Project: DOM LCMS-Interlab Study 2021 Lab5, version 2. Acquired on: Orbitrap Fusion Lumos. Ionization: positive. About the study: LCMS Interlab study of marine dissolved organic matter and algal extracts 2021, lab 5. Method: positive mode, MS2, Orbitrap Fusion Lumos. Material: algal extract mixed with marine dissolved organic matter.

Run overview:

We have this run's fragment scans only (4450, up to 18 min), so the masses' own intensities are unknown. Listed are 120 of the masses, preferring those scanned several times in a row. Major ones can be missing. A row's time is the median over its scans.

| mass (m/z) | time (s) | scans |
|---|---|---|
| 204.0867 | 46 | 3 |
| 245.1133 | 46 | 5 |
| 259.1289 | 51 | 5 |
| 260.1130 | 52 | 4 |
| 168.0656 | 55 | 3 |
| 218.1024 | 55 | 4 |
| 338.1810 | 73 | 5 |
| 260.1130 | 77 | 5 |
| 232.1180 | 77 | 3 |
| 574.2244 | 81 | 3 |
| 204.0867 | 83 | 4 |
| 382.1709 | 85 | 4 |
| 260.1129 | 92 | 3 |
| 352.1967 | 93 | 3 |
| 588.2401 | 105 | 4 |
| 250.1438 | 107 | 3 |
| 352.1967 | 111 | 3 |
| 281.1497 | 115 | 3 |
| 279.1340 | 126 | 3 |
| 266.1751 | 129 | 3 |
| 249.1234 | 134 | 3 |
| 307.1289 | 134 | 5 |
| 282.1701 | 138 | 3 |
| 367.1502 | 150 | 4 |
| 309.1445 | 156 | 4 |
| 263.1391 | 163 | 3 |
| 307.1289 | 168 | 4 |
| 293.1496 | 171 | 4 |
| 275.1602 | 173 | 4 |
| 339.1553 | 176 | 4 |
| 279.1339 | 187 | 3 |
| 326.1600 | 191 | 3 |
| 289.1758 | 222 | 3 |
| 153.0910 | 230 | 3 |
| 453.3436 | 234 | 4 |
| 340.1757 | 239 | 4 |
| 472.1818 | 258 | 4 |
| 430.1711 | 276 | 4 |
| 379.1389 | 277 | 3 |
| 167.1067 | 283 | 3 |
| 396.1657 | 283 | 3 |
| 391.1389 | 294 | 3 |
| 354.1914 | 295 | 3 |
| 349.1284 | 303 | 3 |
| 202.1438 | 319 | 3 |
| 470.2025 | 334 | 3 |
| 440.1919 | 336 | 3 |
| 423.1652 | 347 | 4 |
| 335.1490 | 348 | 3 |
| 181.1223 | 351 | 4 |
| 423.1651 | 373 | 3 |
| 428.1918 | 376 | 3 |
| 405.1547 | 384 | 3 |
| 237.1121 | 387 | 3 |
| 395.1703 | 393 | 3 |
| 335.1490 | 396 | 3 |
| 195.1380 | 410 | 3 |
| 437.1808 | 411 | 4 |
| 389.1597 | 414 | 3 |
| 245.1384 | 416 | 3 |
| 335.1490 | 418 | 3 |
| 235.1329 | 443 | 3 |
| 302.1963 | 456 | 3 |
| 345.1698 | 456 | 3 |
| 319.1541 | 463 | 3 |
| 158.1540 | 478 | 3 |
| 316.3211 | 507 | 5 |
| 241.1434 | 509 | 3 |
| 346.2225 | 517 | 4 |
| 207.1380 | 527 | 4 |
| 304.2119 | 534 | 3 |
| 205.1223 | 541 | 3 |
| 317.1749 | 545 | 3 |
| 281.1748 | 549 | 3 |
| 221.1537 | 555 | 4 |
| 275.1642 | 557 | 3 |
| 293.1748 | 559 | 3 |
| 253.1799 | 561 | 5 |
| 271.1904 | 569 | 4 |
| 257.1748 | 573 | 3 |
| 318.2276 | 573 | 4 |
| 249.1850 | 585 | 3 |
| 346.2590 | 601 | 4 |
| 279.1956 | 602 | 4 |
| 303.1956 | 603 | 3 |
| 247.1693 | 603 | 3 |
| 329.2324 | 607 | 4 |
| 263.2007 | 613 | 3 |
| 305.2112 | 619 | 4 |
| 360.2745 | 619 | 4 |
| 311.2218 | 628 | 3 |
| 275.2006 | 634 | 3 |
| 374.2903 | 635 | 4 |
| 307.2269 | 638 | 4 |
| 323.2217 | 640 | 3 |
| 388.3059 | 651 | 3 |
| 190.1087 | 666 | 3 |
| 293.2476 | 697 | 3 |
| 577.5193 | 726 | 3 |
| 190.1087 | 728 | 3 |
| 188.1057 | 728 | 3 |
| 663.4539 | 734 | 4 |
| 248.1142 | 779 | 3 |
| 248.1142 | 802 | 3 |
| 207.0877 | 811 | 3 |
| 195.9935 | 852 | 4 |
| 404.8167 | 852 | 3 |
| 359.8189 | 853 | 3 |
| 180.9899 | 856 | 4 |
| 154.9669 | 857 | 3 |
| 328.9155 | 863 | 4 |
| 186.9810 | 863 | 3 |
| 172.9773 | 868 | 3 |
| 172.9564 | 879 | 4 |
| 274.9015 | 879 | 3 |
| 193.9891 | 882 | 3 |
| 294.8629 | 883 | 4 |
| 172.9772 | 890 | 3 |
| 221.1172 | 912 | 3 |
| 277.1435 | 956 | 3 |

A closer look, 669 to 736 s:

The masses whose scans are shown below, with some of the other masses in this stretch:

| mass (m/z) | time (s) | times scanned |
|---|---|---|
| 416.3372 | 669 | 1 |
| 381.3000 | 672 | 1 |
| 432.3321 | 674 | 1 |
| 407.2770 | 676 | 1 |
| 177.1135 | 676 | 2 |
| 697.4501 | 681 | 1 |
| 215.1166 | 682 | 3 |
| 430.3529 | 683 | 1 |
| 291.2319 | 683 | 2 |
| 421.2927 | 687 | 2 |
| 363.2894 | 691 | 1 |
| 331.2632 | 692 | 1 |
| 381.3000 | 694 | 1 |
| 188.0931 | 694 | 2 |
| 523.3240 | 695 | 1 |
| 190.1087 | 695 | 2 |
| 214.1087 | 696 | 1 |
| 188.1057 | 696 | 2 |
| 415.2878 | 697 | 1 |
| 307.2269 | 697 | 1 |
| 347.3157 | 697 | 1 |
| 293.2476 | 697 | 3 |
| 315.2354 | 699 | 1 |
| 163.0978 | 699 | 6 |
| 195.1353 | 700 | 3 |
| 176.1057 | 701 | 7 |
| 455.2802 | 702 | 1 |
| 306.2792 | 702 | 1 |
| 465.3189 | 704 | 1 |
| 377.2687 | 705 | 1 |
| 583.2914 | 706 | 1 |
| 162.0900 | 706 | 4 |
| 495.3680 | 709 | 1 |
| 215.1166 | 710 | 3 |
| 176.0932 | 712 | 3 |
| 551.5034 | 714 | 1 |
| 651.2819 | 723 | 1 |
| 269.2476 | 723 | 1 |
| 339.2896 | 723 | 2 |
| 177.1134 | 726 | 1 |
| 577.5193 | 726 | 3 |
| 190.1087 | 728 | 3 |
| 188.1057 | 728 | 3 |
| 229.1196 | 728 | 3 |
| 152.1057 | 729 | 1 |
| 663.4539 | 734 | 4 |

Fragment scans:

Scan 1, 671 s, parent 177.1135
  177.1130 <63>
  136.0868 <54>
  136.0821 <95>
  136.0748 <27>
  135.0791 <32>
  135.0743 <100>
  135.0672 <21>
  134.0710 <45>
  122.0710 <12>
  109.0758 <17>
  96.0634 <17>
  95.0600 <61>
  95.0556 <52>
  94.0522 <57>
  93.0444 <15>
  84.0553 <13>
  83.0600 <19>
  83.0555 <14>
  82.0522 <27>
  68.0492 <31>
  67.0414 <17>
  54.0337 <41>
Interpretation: Best ion formula, uncertain: C9H13N4+. (p = 0.82).
Peak formulas, by exact mass:
- 54.0337 C3H4N+
- 68.0492 C4H6N+
- 83.0600 C4H7N2+
- 84.0553 C3H6N3+
- 93.0444 C5H5N2+
- 94.0522 C5H6N2+•
- 95.0600 C5H7N2+
- 109.0758 C6H9N2+
- 122.0710 C6H8N3+
- 134.0710 C7H8N3+
- 135.0791 C7H9N3+•
- 136.0868 C7H10N3+
- 177.1130 precursor

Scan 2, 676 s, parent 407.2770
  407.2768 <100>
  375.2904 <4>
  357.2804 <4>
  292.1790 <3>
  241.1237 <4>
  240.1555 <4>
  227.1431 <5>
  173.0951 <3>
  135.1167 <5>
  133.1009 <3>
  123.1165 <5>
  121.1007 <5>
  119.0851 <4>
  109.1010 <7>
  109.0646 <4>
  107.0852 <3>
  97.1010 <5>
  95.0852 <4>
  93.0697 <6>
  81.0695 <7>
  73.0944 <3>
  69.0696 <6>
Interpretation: Likely formula C22H40O5 ([M+Na]+, ion C22H40NaO5+). This ion alone may not settle the call. (p = 0.86).
Peak formulas, by exact mass:
- 69.0696 C5H9+
- 81.0695 C6H9+
- 93.0697 C7H9+
- 95.0852 C7H11+
- 97.1010 C7H13+
- 107.0852 C8H11+
- 109.0646 C7H9O+
- 109.1010 C8H13+
- 119.0851 C9H11+
- 121.1007 C9H13+
- 123.1165 C9H15+
- 133.1009 C10H13+
- 135.1167 C10H15+
- 173.0951 C12H13O+
- 407.2768 precursor

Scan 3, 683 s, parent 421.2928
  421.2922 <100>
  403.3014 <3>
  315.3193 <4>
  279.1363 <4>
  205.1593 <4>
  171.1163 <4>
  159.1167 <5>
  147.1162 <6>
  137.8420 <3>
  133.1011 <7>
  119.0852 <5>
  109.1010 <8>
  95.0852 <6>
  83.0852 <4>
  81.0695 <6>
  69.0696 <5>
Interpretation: Best ion formula, uncertain: C23H42NaO5+. This scan alone may not settle the call. (p = 0.73).
Peak formulas, by exact mass:
- 69.0696 C5H9+
- 81.0695 C6H9+
- 83.0852 C6H11+
- 95.0852 C7H11+
- 109.1010 C8H13+
- 119.0852 C9H11+
- 133.1011 C10H13+
- 147.1162 C11H15+
- 159.1167 C12H15+
- 171.1163 C13H15+
- 421.2922 precursor

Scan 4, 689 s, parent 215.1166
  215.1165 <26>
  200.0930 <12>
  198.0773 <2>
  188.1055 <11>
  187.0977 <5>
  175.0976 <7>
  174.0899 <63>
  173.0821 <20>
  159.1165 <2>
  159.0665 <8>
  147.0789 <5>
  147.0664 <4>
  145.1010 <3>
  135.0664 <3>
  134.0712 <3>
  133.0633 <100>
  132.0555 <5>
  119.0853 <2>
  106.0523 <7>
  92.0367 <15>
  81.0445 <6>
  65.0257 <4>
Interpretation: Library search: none. No confident formula. Losses from the precursor: HCN to 188.1055. Small ions: 173.0821 C9H9N4+, 159.0665 C8H7N4+, 81.0445 C4H5N2+.

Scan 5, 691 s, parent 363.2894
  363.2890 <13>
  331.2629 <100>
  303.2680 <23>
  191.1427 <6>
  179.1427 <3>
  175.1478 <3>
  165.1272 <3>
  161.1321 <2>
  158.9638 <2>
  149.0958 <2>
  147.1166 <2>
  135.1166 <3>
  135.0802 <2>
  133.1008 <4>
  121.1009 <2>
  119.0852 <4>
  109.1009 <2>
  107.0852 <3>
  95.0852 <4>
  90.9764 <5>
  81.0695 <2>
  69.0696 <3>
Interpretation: Likely formula C23H38O3 ([M+H]+, ion C23H39O3+). (p = 0.90).
Peak formulas, by exact mass:
- 191.1427 C13H19O+
- 303.2680 C21H35O+
- 331.2629 C22H35O2+
- 363.2890 precursor

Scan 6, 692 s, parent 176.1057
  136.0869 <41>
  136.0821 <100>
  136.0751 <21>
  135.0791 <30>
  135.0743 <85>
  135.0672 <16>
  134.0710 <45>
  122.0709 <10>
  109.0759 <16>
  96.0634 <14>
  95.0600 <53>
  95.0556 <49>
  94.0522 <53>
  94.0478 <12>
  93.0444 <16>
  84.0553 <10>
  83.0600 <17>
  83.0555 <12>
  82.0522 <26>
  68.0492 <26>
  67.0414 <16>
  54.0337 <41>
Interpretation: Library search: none. No confident formula. Small ions: 136.0869 C7H10N3+, 134.0710 C7H8N3+, 122.0709 C6H8N3+, 109.0759 C6H9N2+, 68.0492 C4H6N+, 54.0337 C3H4N+.

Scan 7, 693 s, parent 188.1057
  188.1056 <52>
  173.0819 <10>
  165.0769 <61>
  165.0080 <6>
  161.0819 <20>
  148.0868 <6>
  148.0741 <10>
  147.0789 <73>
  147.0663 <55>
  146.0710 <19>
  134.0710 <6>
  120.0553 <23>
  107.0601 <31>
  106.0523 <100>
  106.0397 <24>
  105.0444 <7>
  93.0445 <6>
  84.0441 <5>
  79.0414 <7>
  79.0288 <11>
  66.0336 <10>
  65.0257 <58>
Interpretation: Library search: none. No confident formula. Small ions: 173.0819 C9H9N4+, 161.0819 C8H9N4+, 148.0868 C8H10N3+, 147.0663 C7H7N4+, 146.0710 C8H8N3+, 134.0710 C7H8N3+, 120.0553 C6H6N3+, 84.0441 C4H6NO+, 66.0336 C4H4N+.

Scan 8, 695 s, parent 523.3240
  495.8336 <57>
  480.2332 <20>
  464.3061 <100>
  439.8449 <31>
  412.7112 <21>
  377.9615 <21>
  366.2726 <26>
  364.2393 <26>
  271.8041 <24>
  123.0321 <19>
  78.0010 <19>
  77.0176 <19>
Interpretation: The ion is C27H48NaO8+. This scan alone may not settle the call. Much of the strong signal is not assigned to this ion.

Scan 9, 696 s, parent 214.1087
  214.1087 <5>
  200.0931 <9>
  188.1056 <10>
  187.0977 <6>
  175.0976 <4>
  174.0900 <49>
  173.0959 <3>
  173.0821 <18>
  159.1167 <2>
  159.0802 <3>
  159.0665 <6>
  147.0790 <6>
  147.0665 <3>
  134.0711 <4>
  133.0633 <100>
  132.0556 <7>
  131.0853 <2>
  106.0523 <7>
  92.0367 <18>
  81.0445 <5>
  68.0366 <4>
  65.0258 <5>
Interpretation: The ion is C11H12N5+. (p = 0.96).
Peak formulas, by exact mass:
- 81.0445 C4H5N2+
- 92.0367 C5H4N2+•
- 132.0556 C7H6N3+
- 133.0633 C7H7N3+•
- 159.0665 C8H7N4+
- 173.0821 C9H9N4+
- 174.0900 C9H10N4+•
- 175.0976 C9H11N4+
- 187.0977 C10H11N4+
- 188.1056 C10H12N4+•
- 200.0931 C10H10N5+
- 214.1087 precursor

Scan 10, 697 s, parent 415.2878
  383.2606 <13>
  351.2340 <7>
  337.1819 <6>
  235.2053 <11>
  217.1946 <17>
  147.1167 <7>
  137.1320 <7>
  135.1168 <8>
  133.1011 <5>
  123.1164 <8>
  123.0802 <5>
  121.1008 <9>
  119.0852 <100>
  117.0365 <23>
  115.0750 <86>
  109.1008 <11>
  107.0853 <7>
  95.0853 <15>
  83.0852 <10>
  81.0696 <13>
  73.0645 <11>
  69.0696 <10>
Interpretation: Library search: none. Formula candidates: C23H43O4S+, score 0.46. Losses from the precursor: CH4O to 383.2606. Small ions: 147.1167 C11H15+, 137.1320 C10H17+, 135.1168 C10H15+, 123.1164 C9H15+, 123.0802 C8H11O+, 121.1008 C9H13+, 119.0852 C9H11+, 115.0750 C6H11O2+, 109.1008 C8H13+, 107.0853 C8H11+, 95.0853 C7H11+, 83.0852 C6H11+, 81.0696 C6H9+, 73.0645 C4H9O+, 69.0696 C5H9+.

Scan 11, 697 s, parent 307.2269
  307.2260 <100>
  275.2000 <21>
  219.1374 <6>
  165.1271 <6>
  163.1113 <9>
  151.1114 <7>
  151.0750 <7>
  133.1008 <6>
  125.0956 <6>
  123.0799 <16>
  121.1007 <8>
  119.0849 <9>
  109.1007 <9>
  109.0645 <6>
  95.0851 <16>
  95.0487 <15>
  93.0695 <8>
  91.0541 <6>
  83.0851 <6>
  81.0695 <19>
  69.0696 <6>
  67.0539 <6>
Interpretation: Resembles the [M+H-H2O]+ spectrum of FA 18:3;O2 (m/z 293.2111); the precursor differs by +CH2. (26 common, 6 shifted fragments) Ion formula C19H31O3+. The link is tentative.
Peak formulas, by exact mass:
- 67.0539 C5H7+
- 69.0696 C5H9+
- 81.0695 C6H9+
- 83.0851 C6H11+
- 91.0541 C7H7+
- 93.0695 C7H9+
- 95.0487 C6H7O+
- 95.0851 C7H11+
- 109.0645 C7H9O+
- 109.1007 C8H13+
- 119.0849 C9H11+
- 121.1007 C9H13+
- 123.0799 C8H11O+
- 125.0956 C8H13O+
- 133.1008 C10H13+
- 151.1114 C10H15O+
- 163.1113 C11H15O+
- 165.1271 C11H17O+
- 219.1374 C14H19O2+
- 275.2000 C18H27O2+
- 307.2260 precursor

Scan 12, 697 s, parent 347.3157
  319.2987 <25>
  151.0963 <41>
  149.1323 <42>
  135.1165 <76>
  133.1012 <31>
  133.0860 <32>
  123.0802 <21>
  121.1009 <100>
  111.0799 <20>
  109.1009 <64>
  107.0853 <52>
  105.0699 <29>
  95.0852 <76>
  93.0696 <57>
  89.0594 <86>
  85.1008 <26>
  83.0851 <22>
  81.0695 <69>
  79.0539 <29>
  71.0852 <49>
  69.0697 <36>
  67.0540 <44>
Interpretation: Likely formula C20H42O4 ([M+H]+, ion C20H43O4+). (p = 0.93).
Peak formulas, by exact mass:
- 67.0540 C5H7+
- 69.0697 C5H9+
- 71.0852 C5H11+
- 79.0539 C6H7+
- 81.0695 C6H9+
- 83.0851 C6H11+
- 85.1008 C6H13+
- 93.0696 C7H9+
- 95.0852 C7H11+
- 105.0699 C8H9+
- 107.0853 C8H11+
- 109.1009 C8H13+
- 111.0799 C7H11O+
- 121.1009 C9H13+
- 123.0802 C8H11O+
- 133.1012 C10H13+
- 135.1165 C10H15+
- 149.1323 C11H17+
- 151.0963 C6H15O4+

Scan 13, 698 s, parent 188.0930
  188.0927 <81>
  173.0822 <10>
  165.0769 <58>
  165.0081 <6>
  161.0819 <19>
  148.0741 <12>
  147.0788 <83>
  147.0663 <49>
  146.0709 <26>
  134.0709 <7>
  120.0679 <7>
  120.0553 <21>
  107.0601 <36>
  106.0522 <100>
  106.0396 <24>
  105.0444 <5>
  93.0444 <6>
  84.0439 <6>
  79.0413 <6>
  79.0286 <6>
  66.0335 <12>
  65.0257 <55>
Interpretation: The ion is C9H10N5+. (p = 0.98).
Peak formulas, by exact mass:
- 65.0257 C4H3N+•
- 66.0335 C4H4N+
- 79.0286 C4H3N2+
- 93.0444 C5H5N2+
- 105.0444 C6H5N2+
- 106.0396 C5H4N3+
- 106.0522 C6H6N2+•
- 107.0601 C6H7N2+
- 120.0553 C6H6N3+
- 134.0709 C7H8N3+
- 146.0709 C8H8N3+
- 147.0663 C7H7N4+
- 147.0788 C8H9N3+•
- 148.0741 C7H8N4+•
- 161.0819 C8H9N4+
- 188.0927 precursor

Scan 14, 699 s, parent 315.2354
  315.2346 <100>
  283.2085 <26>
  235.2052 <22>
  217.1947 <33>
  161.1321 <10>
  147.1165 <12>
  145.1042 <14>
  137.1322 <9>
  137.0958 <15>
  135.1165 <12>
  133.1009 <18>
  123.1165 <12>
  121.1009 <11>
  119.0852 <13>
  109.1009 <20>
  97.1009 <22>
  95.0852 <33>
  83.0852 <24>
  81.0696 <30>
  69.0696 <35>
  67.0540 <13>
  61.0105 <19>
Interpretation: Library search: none. Formula candidates: C18H35O2S+, score 0.88. Under C18H35O2S+: peaks explained: 283.2085 C17H31OS+, 235.2052 C16H27O+, 217.1947 C16H25+, 161.1321 C12H17+, 147.1165 C11H15+, 145.1042 C8H17S+, 137.1322 C10H17+, 137.0958 C9H13O+, 135.1165 C10H15+, 133.1009 C10H13+, 123.1165 C9H15+, 121.1009 C9H13+, 119.0852 C9H11+, 109.1009 C8H13+, 97.1009 C7H13+, 95.0852 C7H11+, 83.0852 C6H11+, 81.0696 C6H9+, 69.0696 C5H9+, 67.0540 C5H7+, 61.0105 C2H5S+. Losses from the precursor: CH4O to 283.2085.

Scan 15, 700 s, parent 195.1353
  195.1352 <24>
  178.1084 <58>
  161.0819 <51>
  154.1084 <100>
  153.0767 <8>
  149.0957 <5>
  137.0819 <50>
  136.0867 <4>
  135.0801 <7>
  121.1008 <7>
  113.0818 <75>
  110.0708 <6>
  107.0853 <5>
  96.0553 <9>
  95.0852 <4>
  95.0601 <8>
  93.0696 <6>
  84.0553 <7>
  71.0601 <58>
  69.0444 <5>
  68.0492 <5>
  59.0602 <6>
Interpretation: The ion is C8H15N6+. (p = 0.99).
Peak formulas, by exact mass:
- 59.0602 C2H7N2+
- 68.0492 C4H6N+
- 69.0444 C3H5N2+
- 71.0601 C3H7N2+
- 84.0553 C3H6N3+
- 95.0601 C5H7N2+
- 96.0553 C4H6N3+
- 110.0708 C5H8N3+
- 113.0818 C4H9N4+
- 137.0819 C6H9N4+
- 154.1084 C6H12N5+
- 178.1084 C8H12N5+
- 195.1352 precursor

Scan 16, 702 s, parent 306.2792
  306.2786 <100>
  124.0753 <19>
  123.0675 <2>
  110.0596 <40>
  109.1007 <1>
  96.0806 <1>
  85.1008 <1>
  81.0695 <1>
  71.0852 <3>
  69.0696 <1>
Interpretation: [M+H]+ of C20H35NO; a weak lead is 4-(tetradecylamino)phenol, CCCCCCCCCCCCCCNc1ccc(O)cc1 or something close to it. (p = 0.62). Class: Organonitrogen compounds.
Peak formulas, by exact mass:
- 71.0852 C5H11+
- 110.0596 C6H8NO+
- 124.0753 C7H10NO+
- 306.2786 precursor

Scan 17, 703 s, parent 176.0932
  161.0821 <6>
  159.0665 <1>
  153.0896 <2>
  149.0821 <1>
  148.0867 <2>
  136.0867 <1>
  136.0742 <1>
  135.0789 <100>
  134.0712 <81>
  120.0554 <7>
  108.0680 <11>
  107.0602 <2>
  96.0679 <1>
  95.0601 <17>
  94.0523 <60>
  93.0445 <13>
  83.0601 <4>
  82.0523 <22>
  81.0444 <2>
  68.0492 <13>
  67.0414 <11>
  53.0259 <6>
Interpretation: The ion is C8H10N5+. (p = 0.99).
Peak formulas, by exact mass:
- 68.0492 C4H6N+
- 83.0601 C4H7N2+
- 93.0445 C5H5N2+
- 94.0523 C5H6N2+•
- 95.0601 C5H7N2+
- 108.0680 C6H8N2+•
- 120.0554 C6H6N3+
- 134.0712 C7H8N3+
- 135.0789 C7H9N3+•

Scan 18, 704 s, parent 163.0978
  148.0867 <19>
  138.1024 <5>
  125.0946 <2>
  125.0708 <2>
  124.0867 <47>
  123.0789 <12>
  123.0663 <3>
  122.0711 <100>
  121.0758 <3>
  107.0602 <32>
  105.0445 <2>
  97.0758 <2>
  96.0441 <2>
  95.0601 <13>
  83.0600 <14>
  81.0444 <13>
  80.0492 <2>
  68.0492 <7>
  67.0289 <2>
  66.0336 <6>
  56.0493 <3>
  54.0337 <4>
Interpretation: The ion is C8H11N4+. (p = 0.95).
Peak formulas, by exact mass:
- 66.0336 C4H4N+
- 68.0492 C4H6N+
- 81.0444 C4H5N2+
- 83.0600 C4H7N2+
- 95.0601 C5H7N2+
- 107.0602 C6H7N2+
- 122.0711 C6H8N3+
- 123.0789 C6H9N3+•
- 124.0867 C6H10N3+

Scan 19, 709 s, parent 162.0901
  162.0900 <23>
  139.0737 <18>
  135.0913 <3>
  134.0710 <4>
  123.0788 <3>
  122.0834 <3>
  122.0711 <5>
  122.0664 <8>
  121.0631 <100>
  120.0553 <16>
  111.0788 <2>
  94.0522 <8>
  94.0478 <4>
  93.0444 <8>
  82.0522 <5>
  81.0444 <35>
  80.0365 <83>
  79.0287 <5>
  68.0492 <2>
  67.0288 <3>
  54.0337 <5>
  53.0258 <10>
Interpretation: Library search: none. No confident formula. Small ions: 122.0711 C6H8N3+, 120.0553 C6H6N3+, 93.0444 C5H5N2+, 54.0337 C3H4N+.

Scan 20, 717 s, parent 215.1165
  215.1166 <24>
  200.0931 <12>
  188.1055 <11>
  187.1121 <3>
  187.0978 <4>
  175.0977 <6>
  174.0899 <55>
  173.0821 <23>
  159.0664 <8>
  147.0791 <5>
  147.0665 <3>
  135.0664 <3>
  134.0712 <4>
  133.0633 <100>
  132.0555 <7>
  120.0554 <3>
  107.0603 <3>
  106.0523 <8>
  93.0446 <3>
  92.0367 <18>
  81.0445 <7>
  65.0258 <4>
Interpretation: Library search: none. No confident formula. Losses from the precursor: HCN to 188.1055. Small ions: 173.0821 C9H9N4+, 159.0664 C8H7N4+, 81.0445 C4H5N2+.

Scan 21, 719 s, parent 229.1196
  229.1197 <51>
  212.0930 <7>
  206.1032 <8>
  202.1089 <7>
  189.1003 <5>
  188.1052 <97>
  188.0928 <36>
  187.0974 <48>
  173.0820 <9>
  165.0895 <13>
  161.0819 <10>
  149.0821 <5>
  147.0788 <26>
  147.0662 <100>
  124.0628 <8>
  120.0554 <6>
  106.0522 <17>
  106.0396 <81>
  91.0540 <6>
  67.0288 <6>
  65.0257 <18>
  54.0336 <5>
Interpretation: Best ion formula, uncertain: C11H13N6+. (p = 0.57).
Peak formulas, by exact mass:
- 54.0336 C3H4N+
- 65.0257 C4H3N+•
- 91.0540 C7H7+
- 106.0396 C5H4N3+
- 106.0522 C6H6N2+•
- 120.0554 C6H6N3+
- 147.0662 C7H7N4+
- 147.0788 C8H9N3+•
- 161.0819 C8H9N4+
- 173.0820 C9H9N4+
- 187.0974 C10H11N4+
- 188.0928 C9H10N5+
- 188.1052 C10H12N4+•
- 202.1089 C10H12N5+
- 212.0930 C11H10N5+
- 229.1197 precursor

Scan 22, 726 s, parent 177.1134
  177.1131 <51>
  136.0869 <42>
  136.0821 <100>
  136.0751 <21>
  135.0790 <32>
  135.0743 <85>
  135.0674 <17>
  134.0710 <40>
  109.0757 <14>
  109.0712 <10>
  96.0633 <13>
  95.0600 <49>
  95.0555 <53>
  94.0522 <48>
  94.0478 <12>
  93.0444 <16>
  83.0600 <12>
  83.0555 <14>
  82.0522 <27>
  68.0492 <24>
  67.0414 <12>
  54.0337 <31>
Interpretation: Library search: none. No confident formula. Small ions: 136.0869 C7H10N3+, 134.0710 C7H8N3+, 109.0757 C6H9N2+, 95.0600 C5H7N2+, 93.0444 C5H5N2+, 83.0600 C4H7N2+, 68.0492 C4H6N+, 54.0337 C3H4N+.

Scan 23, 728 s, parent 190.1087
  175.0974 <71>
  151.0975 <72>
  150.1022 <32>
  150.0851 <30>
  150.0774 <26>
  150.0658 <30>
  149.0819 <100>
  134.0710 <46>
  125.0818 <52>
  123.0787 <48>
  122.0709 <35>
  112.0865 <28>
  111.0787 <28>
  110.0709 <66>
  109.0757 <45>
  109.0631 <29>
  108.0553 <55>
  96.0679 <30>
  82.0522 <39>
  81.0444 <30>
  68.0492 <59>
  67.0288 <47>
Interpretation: The ion is C9H12N5+. This scan alone may not settle the call. (p = 0.97).
Peak formulas, by exact mass:
- 67.0288 C3H3N2+
- 68.0492 C4H6N+
- 81.0444 C4H5N2+
- 108.0553 C5H6N3+
- 109.0631 C5H7N3+•
- 109.0757 C6H9N2+
- 110.0709 C5H8N3+
- 112.0865 C5H10N3+
- 122.0709 C6H8N3+
- 123.0787 C6H9N3+•
- 125.0818 C5H9N4+
- 134.0710 C7H8N3+
- 149.0819 C7H9N4+
- 150.0774 C6H8N5+
- 150.1022 C8H12N3+
- 151.0975 C7H11N4+

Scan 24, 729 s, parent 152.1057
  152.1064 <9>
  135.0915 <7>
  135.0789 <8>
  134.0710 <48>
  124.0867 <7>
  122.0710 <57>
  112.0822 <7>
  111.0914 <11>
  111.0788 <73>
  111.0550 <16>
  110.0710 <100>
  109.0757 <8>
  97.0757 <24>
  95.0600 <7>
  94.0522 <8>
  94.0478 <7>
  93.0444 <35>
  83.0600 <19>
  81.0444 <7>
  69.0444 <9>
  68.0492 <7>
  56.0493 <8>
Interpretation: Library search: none. No confident formula. Small ions: 124.0867 C6H10N3+, 122.0710 C6H8N3+, 111.0914 C6H11N2+, 110.0710 C5H8N3+, 109.0757 C6H9N2+, 97.0757 C5H9N2+, 95.0600 C5H7N2+, 93.0444 C5H5N2+, 83.0600 C4H7N2+, 81.0444 C4H5N2+, 68.0492 C4H6N+, 56.0493 C3H6N+. Often a marker: 110.0710 (histidine immonium); isomers are possible.

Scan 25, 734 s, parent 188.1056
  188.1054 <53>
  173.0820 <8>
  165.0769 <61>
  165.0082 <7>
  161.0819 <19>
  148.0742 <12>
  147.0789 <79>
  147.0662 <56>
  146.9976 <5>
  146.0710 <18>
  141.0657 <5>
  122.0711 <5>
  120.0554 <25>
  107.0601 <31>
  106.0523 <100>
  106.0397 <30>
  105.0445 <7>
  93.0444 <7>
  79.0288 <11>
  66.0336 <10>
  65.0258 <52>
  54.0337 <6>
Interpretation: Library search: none. No confident formula. Small ions: 173.0820 C9H9N4+, 161.0819 C8H9N4+, 147.0662 C7H7N4+, 146.0710 C8H8N3+, 120.0554 C6H6N3+, 66.0336 C4H4N+, 54.0337 C3H4N+.

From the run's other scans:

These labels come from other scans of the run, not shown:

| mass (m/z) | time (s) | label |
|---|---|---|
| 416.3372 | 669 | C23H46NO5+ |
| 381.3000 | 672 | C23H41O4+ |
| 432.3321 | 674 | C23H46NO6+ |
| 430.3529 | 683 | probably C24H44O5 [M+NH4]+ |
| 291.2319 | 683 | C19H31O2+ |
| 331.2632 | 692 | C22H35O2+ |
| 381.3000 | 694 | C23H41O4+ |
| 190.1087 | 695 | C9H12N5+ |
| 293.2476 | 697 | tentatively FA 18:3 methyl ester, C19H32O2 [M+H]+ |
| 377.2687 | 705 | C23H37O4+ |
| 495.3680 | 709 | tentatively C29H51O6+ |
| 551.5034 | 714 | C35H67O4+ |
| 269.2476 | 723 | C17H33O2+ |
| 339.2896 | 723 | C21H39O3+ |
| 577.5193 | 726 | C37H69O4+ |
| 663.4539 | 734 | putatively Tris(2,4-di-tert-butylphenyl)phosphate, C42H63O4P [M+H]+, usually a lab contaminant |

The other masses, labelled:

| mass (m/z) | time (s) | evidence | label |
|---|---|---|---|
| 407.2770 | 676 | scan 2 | probably C22H40O5 [M+Na]+ |
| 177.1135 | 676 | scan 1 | tentatively C9H13N4+ |
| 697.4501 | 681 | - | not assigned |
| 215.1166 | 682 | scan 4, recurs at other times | not assigned (perhaps background, or a peak's tail) |
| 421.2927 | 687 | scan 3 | tentatively C23H42NaO5+ |
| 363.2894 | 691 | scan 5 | probably C23H38O3 [M+H]+ |
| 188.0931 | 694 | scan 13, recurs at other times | C9H10N5+ (perhaps background, or a peak's tail) |
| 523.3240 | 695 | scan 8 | probably C27H48NaO8+ (the spectrum may be mixed) |
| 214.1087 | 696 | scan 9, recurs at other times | C11H12N5+ (perhaps background, or a peak's tail) |
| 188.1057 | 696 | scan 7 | not assigned |
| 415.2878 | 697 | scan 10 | not assigned |
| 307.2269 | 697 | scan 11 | C19H31O3+ |
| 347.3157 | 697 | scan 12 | probably C20H42O4 [M+H]+ |
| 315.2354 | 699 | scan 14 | not assigned |
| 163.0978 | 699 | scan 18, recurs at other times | C8H11N4+ (perhaps background, or a peak's tail) |
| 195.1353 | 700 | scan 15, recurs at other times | C8H15N6+ (perhaps background, or a peak's tail) |
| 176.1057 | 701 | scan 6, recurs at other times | not assigned (perhaps background, or a peak's tail) |
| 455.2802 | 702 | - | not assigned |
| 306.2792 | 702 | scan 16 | tentatively 4-(tetradecylamino)phenol or an isomer, C20H35NO [M+H]+ |
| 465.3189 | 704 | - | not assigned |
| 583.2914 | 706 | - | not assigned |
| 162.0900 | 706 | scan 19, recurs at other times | not assigned (perhaps background, or a peak's tail) |
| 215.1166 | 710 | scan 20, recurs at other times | not assigned (perhaps background, or a peak's tail) |
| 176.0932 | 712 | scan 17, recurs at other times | C8H10N5+ (perhaps background, or a peak's tail) |
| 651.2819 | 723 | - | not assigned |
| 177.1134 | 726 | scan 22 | not assigned |
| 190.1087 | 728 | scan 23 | probably C9H12N5+ |
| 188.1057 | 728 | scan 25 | not assigned |
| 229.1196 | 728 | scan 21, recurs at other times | tentatively C11H13N6+ (perhaps background, or a peak's tail) |
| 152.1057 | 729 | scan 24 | not assigned |